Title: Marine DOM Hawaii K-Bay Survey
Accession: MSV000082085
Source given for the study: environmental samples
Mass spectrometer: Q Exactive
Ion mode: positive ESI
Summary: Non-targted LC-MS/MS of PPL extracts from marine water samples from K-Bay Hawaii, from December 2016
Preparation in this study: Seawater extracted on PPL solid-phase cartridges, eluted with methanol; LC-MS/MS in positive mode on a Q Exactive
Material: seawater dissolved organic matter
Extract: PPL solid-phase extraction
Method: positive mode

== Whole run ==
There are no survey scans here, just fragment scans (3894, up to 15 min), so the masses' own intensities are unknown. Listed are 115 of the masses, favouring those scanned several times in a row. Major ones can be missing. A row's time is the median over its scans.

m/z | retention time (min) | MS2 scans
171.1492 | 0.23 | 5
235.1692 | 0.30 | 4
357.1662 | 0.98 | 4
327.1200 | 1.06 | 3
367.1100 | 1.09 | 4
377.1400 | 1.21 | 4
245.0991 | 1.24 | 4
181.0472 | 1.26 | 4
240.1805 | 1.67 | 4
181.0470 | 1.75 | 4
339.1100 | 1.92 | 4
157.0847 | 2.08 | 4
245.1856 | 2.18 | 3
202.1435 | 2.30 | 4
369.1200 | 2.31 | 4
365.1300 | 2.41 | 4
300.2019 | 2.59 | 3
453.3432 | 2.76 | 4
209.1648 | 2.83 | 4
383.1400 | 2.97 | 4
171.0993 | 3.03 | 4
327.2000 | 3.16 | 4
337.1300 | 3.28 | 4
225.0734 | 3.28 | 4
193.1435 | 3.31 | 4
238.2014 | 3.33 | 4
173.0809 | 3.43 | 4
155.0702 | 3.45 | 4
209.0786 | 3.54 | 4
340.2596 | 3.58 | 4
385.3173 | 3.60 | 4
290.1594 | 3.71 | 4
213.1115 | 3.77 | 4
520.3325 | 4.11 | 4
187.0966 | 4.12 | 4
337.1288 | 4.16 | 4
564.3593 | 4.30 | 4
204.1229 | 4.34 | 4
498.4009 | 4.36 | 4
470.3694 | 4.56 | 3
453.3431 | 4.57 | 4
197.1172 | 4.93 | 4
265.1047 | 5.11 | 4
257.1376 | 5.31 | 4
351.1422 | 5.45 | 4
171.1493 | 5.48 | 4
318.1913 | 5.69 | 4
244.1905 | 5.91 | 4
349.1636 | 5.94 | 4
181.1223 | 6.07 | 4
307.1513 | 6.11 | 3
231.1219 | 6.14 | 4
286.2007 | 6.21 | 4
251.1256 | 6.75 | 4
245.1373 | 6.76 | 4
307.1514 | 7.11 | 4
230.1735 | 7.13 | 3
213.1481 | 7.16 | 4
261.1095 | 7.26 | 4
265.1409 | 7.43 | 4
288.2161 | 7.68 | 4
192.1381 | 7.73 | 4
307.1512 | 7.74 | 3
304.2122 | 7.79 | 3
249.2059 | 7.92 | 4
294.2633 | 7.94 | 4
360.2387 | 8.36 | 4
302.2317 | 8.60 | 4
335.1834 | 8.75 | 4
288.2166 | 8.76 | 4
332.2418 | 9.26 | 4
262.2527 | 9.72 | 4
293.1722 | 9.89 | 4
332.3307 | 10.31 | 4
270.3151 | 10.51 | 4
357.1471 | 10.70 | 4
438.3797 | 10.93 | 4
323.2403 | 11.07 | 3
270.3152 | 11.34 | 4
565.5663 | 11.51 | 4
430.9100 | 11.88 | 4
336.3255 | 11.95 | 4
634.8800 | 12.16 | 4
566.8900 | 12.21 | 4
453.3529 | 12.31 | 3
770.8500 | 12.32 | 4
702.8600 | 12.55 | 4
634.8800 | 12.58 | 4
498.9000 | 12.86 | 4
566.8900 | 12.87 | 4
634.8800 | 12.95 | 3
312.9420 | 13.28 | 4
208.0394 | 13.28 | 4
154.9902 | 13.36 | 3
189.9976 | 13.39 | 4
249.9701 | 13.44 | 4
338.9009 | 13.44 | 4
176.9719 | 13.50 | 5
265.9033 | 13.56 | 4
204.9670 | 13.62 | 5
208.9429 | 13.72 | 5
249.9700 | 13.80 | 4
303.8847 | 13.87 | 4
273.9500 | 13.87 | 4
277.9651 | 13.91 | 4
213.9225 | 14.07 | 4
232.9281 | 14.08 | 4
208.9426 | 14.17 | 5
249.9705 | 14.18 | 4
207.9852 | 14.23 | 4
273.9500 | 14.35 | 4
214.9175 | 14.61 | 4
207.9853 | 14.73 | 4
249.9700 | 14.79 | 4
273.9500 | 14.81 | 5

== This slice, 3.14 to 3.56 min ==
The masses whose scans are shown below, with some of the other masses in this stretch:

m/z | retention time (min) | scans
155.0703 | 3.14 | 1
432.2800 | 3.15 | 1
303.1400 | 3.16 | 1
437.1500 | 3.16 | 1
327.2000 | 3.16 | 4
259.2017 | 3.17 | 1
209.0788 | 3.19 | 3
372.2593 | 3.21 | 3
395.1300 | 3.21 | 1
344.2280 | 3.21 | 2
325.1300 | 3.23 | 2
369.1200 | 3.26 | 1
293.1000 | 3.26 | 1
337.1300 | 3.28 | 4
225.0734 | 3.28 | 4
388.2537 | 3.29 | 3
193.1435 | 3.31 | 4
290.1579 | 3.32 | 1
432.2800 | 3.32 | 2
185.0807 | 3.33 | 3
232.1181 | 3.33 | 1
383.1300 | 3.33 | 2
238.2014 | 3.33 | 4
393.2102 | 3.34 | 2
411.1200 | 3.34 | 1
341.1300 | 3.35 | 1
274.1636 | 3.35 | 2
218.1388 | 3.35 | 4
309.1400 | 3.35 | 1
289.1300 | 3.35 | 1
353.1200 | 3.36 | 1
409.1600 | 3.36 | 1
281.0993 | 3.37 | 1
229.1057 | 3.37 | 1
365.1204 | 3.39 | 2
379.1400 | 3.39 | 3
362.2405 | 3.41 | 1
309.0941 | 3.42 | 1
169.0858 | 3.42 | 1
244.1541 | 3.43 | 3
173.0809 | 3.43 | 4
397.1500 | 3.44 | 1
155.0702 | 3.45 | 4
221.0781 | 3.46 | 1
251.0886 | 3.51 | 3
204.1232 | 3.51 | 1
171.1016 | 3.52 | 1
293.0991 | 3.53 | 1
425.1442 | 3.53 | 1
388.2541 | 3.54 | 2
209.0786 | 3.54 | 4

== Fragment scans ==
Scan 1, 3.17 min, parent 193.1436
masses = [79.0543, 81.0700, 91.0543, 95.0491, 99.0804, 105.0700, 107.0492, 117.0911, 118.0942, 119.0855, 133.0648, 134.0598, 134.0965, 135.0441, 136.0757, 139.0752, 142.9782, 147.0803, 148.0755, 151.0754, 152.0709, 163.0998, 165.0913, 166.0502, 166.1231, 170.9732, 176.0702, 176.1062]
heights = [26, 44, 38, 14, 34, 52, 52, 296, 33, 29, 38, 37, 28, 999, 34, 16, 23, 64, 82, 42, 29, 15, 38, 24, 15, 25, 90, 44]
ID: C9H21O4+; most likely C9H20O4 as [M+H]+. No structure assigned.

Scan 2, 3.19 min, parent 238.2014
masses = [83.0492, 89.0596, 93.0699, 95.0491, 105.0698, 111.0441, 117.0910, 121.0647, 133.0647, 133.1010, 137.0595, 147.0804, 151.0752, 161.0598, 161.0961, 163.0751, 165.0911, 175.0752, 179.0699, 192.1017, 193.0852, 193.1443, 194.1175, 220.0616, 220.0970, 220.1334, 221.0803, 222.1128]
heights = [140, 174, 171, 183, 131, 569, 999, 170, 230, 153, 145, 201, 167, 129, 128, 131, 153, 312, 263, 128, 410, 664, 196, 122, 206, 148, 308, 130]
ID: Tentative composition C11H28NO4+. This spectrum alone may not be enough to confirm it.

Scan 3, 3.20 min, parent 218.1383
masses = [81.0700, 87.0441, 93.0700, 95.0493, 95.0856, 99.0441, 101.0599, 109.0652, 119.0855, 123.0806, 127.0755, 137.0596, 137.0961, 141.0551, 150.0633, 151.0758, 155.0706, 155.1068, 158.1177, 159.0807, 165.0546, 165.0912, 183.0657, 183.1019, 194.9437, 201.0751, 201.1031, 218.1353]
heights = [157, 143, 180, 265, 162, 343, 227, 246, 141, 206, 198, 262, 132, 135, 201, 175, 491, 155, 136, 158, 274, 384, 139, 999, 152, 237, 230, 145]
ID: C10H20NO4+; most likely C10H16O4 as [M+NH4]+. No structure assigned.
Annotated peaks:
81.0700: C6H9+
87.0441: C4H7O2+
93.0700: C7H9+
95.0493: C6H7O+
95.0856: C7H11+
99.0441: C5H7O2+
101.0599: C5H9O2+
109.0652: C7H9O+
119.0855: C9H11+
123.0806: C8H11O+
127.0755: C7H11O2+ loss of C3H9NO2
137.0596: C8H9O2+
137.0961: C9H13O+
141.0551: C7H9O3+
151.0758: C9H11O2+
155.0706: C8H11O3+
155.1068: C9H15O2+ loss of CH5NO2
158.1177: C8H16NO2+ loss of C2H4O2
165.0912: C10H13O2+ loss of 2 H2O + NH3
183.1019: C10H15O3+ loss of H2O + NH3

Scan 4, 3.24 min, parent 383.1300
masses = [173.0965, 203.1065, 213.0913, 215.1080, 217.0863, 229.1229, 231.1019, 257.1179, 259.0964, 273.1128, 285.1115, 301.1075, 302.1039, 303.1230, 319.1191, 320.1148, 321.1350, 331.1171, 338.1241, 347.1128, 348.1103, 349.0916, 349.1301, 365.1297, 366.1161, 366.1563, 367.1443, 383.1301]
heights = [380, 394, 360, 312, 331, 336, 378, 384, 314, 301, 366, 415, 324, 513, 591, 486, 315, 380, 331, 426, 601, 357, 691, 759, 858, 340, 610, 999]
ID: Likely calcium adduct ion: CaC16H27N2O4S+.

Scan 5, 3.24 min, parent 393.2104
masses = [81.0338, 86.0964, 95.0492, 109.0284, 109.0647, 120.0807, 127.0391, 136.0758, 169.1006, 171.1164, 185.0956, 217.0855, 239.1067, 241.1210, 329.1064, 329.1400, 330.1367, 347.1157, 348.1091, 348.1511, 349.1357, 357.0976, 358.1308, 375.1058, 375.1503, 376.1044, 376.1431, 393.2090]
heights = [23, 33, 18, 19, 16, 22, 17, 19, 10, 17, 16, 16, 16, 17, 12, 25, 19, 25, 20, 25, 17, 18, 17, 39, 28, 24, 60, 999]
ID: Fragments with one fitting formula: 171.1164 C13H15+, 169.1006 C13H13+, 120.0807 C8H10N+, 86.0964 C5H12N+, 81.0338 C5H5O+. Often a marker: 120.0807 (phenylalanine immonium), 86.0964 (leucine or isoleucine immonium); isomers are possible.

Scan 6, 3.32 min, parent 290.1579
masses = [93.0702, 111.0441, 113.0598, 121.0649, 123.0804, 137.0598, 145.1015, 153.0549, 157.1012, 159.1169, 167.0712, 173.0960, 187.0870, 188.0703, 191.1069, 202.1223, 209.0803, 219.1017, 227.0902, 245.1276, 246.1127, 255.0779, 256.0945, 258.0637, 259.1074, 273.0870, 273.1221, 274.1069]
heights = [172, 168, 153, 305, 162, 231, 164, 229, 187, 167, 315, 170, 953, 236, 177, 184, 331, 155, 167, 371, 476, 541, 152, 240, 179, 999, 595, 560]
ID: Fragments with one fitting formula: 159.1169 C12H15+, 157.1012 C12H13+, 145.1015 C11H13+, 93.0702 C7H9+.

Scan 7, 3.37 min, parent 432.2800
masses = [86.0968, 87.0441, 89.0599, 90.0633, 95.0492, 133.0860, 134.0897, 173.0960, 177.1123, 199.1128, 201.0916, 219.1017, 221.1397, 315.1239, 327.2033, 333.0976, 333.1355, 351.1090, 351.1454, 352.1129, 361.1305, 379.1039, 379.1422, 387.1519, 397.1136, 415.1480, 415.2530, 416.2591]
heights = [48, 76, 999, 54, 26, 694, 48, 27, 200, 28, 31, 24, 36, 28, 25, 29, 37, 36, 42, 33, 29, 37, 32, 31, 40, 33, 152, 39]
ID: [M+NH4]+ of C18H38O10, probably Nonaethylene glycol, OCCOCCOCCOCCOCCOCCOCCOCCOCCO.
Annotated peaks:
87.0441: C4H7O2+
89.0599: C4H9O2+ (piece *CCOCCO)
133.0860: C6H13O3+ (piece *CCOCCOCCO)
177.1123: C8H17O4+ (piece *CCOCCOCCOCCO)
415.2530: C18H39O10+ loss of NH3
Candidates for C18H38O10 [M+NH4]+, with the chance of each:
Nonaethylene glycol, OCCOCCOCCOCCOCCOCCOCCOCCOCCO (85%)
something else (15%)

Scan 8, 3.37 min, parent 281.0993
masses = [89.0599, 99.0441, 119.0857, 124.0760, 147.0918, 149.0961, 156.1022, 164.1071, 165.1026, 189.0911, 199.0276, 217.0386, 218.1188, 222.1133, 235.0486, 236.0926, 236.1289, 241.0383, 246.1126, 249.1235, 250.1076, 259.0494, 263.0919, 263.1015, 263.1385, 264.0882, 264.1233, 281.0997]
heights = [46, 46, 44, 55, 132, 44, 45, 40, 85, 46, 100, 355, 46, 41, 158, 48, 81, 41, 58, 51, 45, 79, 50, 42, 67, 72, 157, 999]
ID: Fragments with one fitting formula: 165.1026 C9H13N2O+, 147.0918 C9H11N2+, 124.0760 C7H10NO+, 119.0857 C9H11+, 89.0599 C4H9O2+.

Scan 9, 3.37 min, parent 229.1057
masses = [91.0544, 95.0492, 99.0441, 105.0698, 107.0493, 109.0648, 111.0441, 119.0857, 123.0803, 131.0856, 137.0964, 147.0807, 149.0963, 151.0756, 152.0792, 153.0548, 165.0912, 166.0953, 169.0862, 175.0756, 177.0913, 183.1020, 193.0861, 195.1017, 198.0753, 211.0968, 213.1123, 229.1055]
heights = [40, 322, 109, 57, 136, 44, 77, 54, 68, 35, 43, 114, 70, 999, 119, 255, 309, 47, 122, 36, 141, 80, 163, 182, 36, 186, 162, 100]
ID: C11H17O5+; most likely C11H16O5 as [M+H]+. No structure assigned.
Annotated peaks:
95.0492: C6H7O+
99.0441: C5H7O2+
105.0698: C8H9+
107.0493: C7H7O+
109.0648: C7H9O+
111.0441: C6H7O2+
119.0857: C9H11+
123.0803: C8H11O+
137.0964: C9H13O+ loss of C2H4O4
147.0807: C10H11O+
149.0963: C10H13O+ loss of CH4O4
151.0756: C9H11O2+ loss of C2H6O3
153.0548: C8H9O3+ loss of C3H8O2
165.0912: C10H13O2+ loss of CH2O2 + H2O
169.0862: C9H13O3+ loss of C2H4O2
183.1020: C10H15O3+ loss of CH2O2
193.0861: C11H13O3+ loss of 2 H2O
211.0968: C11H15O4+ loss of H2O
229.1055: C11H17O5+ precursor

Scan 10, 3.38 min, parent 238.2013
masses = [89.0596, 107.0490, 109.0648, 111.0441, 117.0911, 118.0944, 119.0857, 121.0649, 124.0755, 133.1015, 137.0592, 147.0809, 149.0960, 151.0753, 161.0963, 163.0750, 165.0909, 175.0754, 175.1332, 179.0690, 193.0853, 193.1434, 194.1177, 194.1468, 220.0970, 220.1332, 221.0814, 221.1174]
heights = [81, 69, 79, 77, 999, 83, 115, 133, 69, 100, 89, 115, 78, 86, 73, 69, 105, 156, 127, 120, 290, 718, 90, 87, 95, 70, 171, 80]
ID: Tentative composition C11H28NO4+. This spectrum alone may not be enough to confirm it.
Annotated peaks:
89.0596: C4H9O2+
109.0648: C7H9O+
117.0911: C6H13O2+
119.0857: C9H11+
175.1332: C9H19O3+
193.1434: C9H21O4+ loss of C2H7N

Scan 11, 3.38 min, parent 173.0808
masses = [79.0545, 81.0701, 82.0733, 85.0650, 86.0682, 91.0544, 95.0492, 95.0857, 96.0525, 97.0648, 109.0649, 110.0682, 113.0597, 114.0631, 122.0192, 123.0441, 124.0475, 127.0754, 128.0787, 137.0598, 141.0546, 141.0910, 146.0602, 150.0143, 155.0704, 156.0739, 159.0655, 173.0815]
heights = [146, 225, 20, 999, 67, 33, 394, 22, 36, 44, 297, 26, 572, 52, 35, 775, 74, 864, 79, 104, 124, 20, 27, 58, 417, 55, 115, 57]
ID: Composition C8H13O4+; not identified further.
Annotated peaks:
79.0545: C6H7+ loss of C2H6O4
81.0701: C6H9+ loss of C2H4O4
85.0650: C5H9O+ loss of C3H4O3
95.0492: C6H7O+ loss of C2H6O3
97.0648: C6H9O+ loss of C2H4O3
109.0649: C7H9O+ loss of CH2O2 + H2O
113.0597: C6H9O2+ loss of C2H4O2
123.0441: C7H7O2+
127.0754: C7H11O2+ loss of CH2O2
137.0598: C8H9O2+ loss of 2 H2O
141.0546: C7H9O3+ loss of CH4O
155.0704: C8H11O3+ loss of H2O
159.0655: C7H11O4+ loss of CH2
173.0815: C8H13O4+ precursor

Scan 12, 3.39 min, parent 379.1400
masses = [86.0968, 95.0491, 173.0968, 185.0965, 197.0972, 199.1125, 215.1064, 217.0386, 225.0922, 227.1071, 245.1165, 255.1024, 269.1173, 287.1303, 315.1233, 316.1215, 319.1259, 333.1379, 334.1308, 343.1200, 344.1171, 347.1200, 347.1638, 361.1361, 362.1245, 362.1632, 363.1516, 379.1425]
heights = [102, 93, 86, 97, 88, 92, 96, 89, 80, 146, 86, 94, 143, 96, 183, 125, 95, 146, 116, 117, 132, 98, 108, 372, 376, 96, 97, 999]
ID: Precursor loses 2 H2O to 343.1200, CH2O2 + H2O to 315.1233. Fragments with one fitting formula: 86.0968 C5H12N+. Often a marker: 86.0968 (leucine or isoleucine immonium); isomers are possible.

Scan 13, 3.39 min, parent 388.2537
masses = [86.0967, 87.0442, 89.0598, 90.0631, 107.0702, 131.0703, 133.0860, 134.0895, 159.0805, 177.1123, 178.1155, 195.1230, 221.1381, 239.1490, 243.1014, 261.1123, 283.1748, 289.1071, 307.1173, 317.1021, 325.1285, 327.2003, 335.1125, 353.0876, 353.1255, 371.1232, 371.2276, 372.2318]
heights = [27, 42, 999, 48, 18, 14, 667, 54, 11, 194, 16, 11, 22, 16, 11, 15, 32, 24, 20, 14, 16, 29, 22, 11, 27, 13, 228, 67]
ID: [M+NH4]+ of C16H34O9, probably Octaethylene glycol, OCCOCCOCCOCCOCCOCCOCCOCCO.
Annotated peaks:
87.0442: C4H7O2+
89.0598: C4H9O2+ (piece *CCOCCO)
133.0860: C6H13O3+ (piece *CCOCCOCCO)
177.1123: C8H17O4+ (piece *CCOCCOCCOCCO)
371.2276: C16H35O9+ loss of NH3
Candidates for C16H34O9 [M+NH4]+, with the chance of each:
Octaethylene glycol, OCCOCCOCCOCCOCCOCCOCCOCCO (89%)
something else (11%)

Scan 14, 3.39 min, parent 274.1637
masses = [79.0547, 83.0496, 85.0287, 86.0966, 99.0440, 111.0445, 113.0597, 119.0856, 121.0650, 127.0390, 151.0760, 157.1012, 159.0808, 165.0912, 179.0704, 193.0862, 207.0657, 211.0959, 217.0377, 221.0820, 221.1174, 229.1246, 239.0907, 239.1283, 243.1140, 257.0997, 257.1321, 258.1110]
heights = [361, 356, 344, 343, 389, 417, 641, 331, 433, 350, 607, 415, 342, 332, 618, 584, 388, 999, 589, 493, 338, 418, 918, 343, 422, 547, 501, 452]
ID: Fragments with one fitting formula: 157.1012 C12H13+, 119.0856 C9H11+, 111.0445 C6H7O2+, 86.0966 C5H12N+, 85.0287 C4H5O2+, 83.0496 C5H7O+, 79.0547 C6H7+. Often a marker: 86.0966 (leucine or isoleucine immonium); isomers are possible.

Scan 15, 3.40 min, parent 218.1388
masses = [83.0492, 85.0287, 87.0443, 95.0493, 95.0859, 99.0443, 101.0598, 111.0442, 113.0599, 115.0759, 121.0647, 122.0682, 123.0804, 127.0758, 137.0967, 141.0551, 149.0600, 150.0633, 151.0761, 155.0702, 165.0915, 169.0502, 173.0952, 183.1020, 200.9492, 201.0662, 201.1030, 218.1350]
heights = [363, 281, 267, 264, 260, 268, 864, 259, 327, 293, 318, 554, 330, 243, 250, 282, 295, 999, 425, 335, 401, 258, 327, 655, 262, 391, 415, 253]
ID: Composition C10H20NO4+; not identified further.
Annotated peaks:
83.0492: C5H7O+
85.0287: C4H5O2+
87.0443: C4H7O2+
95.0493: C6H7O+
95.0859: C7H11+
99.0443: C5H7O2+
101.0598: C5H9O2+
111.0442: C6H7O2+
113.0599: C6H9O2+
115.0759: C6H11O2+
121.0647: C8H9O+
123.0804: C8H11O+
127.0758: C7H11O2+ loss of C3H9NO2
137.0967: C9H13O+
141.0551: C7H9O3+
151.0761: C9H11O2+
155.0702: C8H11O3+
165.0915: C10H13O2+ loss of 2 H2O + NH3
183.1020: C10H15O3+ loss of H2O + NH3

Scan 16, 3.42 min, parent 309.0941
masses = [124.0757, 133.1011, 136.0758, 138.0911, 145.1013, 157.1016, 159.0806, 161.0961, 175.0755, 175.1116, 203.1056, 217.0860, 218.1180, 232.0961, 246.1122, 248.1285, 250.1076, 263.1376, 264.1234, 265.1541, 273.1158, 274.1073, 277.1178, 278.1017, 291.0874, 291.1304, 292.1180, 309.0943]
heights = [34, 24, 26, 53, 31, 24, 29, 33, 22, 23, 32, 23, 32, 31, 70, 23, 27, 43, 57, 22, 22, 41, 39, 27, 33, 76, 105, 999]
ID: Fragments with one fitting formula: 157.1016 C12H13+, 145.1013 C11H13+.

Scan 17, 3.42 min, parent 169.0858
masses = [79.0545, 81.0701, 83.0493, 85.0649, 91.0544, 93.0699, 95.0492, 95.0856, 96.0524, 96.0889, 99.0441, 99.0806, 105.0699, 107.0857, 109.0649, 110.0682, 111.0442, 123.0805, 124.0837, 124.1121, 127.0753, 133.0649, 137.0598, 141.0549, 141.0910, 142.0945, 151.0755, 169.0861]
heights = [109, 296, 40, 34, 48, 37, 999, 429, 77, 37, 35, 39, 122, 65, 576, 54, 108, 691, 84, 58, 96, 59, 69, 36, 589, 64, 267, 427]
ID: Composition C9H13O3+; not identified further.
Annotated peaks:
79.0545: C6H7+ loss of C3H6O3
81.0701: C6H9+ loss of C3H4O3
91.0544: C7H7+ loss of C2H6O3
95.0492: C6H7O+ loss of C3H6O2
95.0856: C7H11+ loss of C2H2O3
105.0699: C8H9+ loss of CH2O2 + H2O
107.0857: C8H11+ loss of CH2O3
109.0649: C7H9O+ loss of C2H4O2
111.0442: C6H7O2+ loss of C3H6O
123.0805: C8H11O+ loss of CH2O2
127.0753: C7H11O2+ loss of C2H2O
133.0649: C9H9O+ loss of 2 H2O
137.0598: C8H9O2+ loss of CH4O
141.0910: C8H13O2+ loss of CO
151.0755: C9H11O2+ loss of H2O
169.0861: C9H13O3+ precursor

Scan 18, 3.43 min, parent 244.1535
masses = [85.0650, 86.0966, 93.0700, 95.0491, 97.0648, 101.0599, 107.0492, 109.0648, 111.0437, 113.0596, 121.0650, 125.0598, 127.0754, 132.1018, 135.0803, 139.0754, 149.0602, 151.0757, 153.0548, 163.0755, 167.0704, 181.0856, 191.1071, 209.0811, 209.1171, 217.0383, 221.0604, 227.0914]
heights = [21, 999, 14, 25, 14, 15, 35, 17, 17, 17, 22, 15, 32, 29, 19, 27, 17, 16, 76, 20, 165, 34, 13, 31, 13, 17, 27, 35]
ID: Tentative composition C12H22NO4+.
Annotated peaks:
86.0966: C5H12N+
167.0704: C9H11O3+

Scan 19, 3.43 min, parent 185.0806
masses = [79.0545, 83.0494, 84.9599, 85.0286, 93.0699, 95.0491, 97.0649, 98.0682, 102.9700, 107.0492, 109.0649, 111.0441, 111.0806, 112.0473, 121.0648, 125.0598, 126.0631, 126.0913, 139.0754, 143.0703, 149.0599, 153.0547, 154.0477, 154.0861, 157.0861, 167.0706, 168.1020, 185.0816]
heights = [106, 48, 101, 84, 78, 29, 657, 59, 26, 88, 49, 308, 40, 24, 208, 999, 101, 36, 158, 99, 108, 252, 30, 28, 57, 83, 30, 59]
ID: Composition C9H13O4+; not identified further.
Annotated peaks:
79.0545: C6H7+
83.0494: C5H7O+
85.0286: C4H5O2+
93.0699: C7H9+ loss of C2H4O4
97.0649: C6H9O+ loss of C3H4O3
107.0492: C7H7O+ loss of C2H6O3
109.0649: C7H9O+ loss of C2H4O3
111.0441: C6H7O2+ loss of C3H6O2
121.0648: C8H9O+ loss of CH2O2 + H2O
125.0598: C7H9O2+ loss of C2H4O2
139.0754: C8H11O2+ loss of CH2O2
143.0703: C7H11O3+ loss of C2H2O
149.0599: C9H9O2+ loss of 2 H2O
153.0547: C8H9O3+ loss of CH4O
157.0861: C8H13O3+ loss of CO
167.0706: C9H11O3+ loss of H2O
185.0816: C9H13O4+ precursor

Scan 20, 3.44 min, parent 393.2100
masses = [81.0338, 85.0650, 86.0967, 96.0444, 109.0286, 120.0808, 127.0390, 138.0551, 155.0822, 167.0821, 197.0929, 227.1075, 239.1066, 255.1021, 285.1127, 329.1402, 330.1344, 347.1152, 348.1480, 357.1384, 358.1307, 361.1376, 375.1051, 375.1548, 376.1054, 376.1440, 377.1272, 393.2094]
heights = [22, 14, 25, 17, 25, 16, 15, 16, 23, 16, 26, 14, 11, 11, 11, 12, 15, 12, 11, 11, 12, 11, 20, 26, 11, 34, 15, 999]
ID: Comes out with scan 13, and the two masses fit one molecule, C16H34O9, as [M+NH4]+ there and [M+Na]+ here. Going by this scan only: Fragments with one fitting formula: 120.0808 C8H10N+, 109.0286 C6H5O2+, 86.0967 C5H12N+, 85.0650 C5H9O+, 81.0338 C5H5O+. Often a marker: 120.0808 (phenylalanine immonium), 86.0967 (leucine or isoleucine immonium); isomers are possible.

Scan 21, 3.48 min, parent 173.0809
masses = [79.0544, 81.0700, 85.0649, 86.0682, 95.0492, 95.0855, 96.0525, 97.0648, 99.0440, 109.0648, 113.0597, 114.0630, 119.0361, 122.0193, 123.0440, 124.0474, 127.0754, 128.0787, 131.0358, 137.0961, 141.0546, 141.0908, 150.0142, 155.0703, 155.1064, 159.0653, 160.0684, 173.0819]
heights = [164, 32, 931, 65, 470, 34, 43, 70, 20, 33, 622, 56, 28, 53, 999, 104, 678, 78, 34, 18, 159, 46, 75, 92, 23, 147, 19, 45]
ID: Composition C8H13O4+; not identified further.
Annotated peaks:
79.0544: C6H7+ loss of C2H6O4
85.0649: C5H9O+ loss of C3H4O3
95.0492: C6H7O+ loss of C2H6O3
97.0648: C6H9O+ loss of C2H4O3
113.0597: C6H9O2+ loss of C2H4O2
123.0440: C7H7O2+
127.0754: C7H11O2+ loss of CH2O2
141.0546: C7H9O3+ loss of CH4O
155.0703: C8H11O3+ loss of H2O
159.0653: C7H11O4+ loss of CH2
173.0819: C8H13O4+ precursor

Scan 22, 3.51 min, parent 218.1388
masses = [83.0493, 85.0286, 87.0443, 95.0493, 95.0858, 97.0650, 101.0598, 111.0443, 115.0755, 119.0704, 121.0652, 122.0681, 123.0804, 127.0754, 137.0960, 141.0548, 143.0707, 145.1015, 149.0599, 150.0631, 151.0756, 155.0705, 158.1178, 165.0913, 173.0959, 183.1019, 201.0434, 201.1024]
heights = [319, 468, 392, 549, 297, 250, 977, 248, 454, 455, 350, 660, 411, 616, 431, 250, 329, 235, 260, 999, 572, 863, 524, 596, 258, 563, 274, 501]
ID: Composition C10H20NO4+; not identified further.
Annotated peaks:
83.0493: C5H7O+
85.0286: C4H5O2+
87.0443: C4H7O2+
95.0493: C6H7O+
95.0858: C7H11+
97.0650: C6H9O+
101.0598: C5H9O2+
111.0443: C6H7O2+
115.0755: C6H11O2+
119.0704: C5H11O3+ loss of C5H9NO
121.0652: C8H9O+
123.0804: C8H11O+
127.0754: C7H11O2+ loss of C3H9NO2
137.0960: C9H13O+
141.0548: C7H9O3+
143.0707: C7H11O3+ loss of C3H9NO
151.0756: C9H11O2+
155.0705: C8H11O3+
158.1178: C8H16NO2+ loss of C2H4O2
165.0913: C10H13O2+ loss of 2 H2O + NH3
183.1019: C10H15O3+ loss of H2O + NH3

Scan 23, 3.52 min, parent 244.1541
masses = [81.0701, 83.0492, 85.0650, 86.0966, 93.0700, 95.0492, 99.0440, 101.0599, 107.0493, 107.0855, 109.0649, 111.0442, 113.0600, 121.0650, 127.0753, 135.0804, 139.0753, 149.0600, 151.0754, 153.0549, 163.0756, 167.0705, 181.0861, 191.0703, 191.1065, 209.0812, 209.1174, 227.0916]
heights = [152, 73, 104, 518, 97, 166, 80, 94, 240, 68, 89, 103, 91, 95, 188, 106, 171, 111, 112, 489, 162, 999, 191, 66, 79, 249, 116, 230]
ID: Tentative composition C12H22NO4+.
Annotated peaks:
81.0701: C6H9+
83.0492: C5H7O+
85.0650: C5H9O+
86.0966: C5H12N+
93.0700: C7H9+
95.0492: C6H7O+
99.0440: C5H7O2+
101.0599: C5H9O2+
107.0493: C7H7O+
107.0855: C8H11+
109.0649: C7H9O+
111.0442: C6H7O2+
113.0600: C6H9O2+
121.0650: C8H9O+
127.0753: C7H11O2+
135.0804: C9H11O+
139.0753: C8H11O2+
149.0600: C9H9O2+
151.0754: C9H11O2+
163.0756: C10H11O2+
167.0705: C9H11O3+
181.0861: C10H13O3+
191.1065: C12H15O2+ loss of 2 H2O + NH3
209.1174: C12H17O3+ loss of H2O + NH3

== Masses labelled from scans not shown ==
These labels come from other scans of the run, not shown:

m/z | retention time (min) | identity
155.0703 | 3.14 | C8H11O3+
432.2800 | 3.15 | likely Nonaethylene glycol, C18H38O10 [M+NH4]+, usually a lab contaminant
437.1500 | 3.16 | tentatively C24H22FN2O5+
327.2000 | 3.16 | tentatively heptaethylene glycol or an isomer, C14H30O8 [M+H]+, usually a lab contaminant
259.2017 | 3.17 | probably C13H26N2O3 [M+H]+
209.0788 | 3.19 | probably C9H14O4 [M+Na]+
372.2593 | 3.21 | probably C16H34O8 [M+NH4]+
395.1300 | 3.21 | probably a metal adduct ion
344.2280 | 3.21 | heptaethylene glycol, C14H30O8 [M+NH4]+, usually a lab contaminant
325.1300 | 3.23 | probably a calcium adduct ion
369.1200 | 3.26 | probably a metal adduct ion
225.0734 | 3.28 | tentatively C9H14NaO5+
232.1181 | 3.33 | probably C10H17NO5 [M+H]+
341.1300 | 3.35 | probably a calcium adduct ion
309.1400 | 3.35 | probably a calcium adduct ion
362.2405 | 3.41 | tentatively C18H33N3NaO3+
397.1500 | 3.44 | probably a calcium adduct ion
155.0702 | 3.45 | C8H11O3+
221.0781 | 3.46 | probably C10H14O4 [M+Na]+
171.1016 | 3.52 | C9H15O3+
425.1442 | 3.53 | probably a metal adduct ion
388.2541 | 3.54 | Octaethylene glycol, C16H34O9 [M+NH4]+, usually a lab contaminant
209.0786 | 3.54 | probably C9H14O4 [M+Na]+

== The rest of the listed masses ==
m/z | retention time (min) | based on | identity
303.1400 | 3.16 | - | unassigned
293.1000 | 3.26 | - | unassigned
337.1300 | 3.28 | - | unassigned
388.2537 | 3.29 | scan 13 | likely Octaethylene glycol, C16H34O9 [M+NH4]+, usually a lab contaminant
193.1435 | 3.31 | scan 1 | probably C9H20O4 [M+H]+
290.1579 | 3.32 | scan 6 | unassigned
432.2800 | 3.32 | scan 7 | likely Nonaethylene glycol, C18H38O10 [M+NH4]+, usually a lab contaminant
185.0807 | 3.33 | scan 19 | C9H13O4+
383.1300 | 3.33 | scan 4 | probably a calcium adduct ion
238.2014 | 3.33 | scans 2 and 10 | tentatively C11H28NO4+
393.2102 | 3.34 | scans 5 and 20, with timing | probably [M+Na]+ of the molecule that gives 388.2537 (likely Octaethylene glycol), usually a lab contaminant
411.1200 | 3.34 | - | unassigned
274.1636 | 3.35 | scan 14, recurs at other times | unassigned (perhaps background, or a peak's tail)
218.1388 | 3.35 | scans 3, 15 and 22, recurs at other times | probably C10H16O4 [M+NH4]+ (perhaps background, or a peak's tail)
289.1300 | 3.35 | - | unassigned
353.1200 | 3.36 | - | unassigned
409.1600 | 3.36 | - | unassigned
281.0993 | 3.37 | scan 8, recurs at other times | unassigned (perhaps background, or a peak's tail)
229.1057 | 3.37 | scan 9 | probably C11H16O5 [M+H]+
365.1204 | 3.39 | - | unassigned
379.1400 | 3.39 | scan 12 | unassigned
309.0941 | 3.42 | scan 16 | unassigned
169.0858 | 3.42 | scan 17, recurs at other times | C9H13O3+ (perhaps background, or a peak's tail)
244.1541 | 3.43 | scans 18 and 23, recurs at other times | tentatively C12H22NO4+ (perhaps background, or a peak's tail)
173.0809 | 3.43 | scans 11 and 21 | C8H13O4+
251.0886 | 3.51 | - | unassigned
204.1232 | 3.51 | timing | probably [M+NH4]+ of the molecule that gives 209.0786 (C9H14O4)
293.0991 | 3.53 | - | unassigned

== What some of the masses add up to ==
- At 3.29 min, 2 masses probably come from one molecule, likely Octaethylene glycol (C16H34O9), usually a lab contaminant: 388.2537 [M+NH4]+ and 393.2102 [M+Na]+.
- At 3.54 min, 2 masses probably come from one molecule, C9H14O4: 209.0786 [M+Na]+ and 204.1232 [M+NH4]+.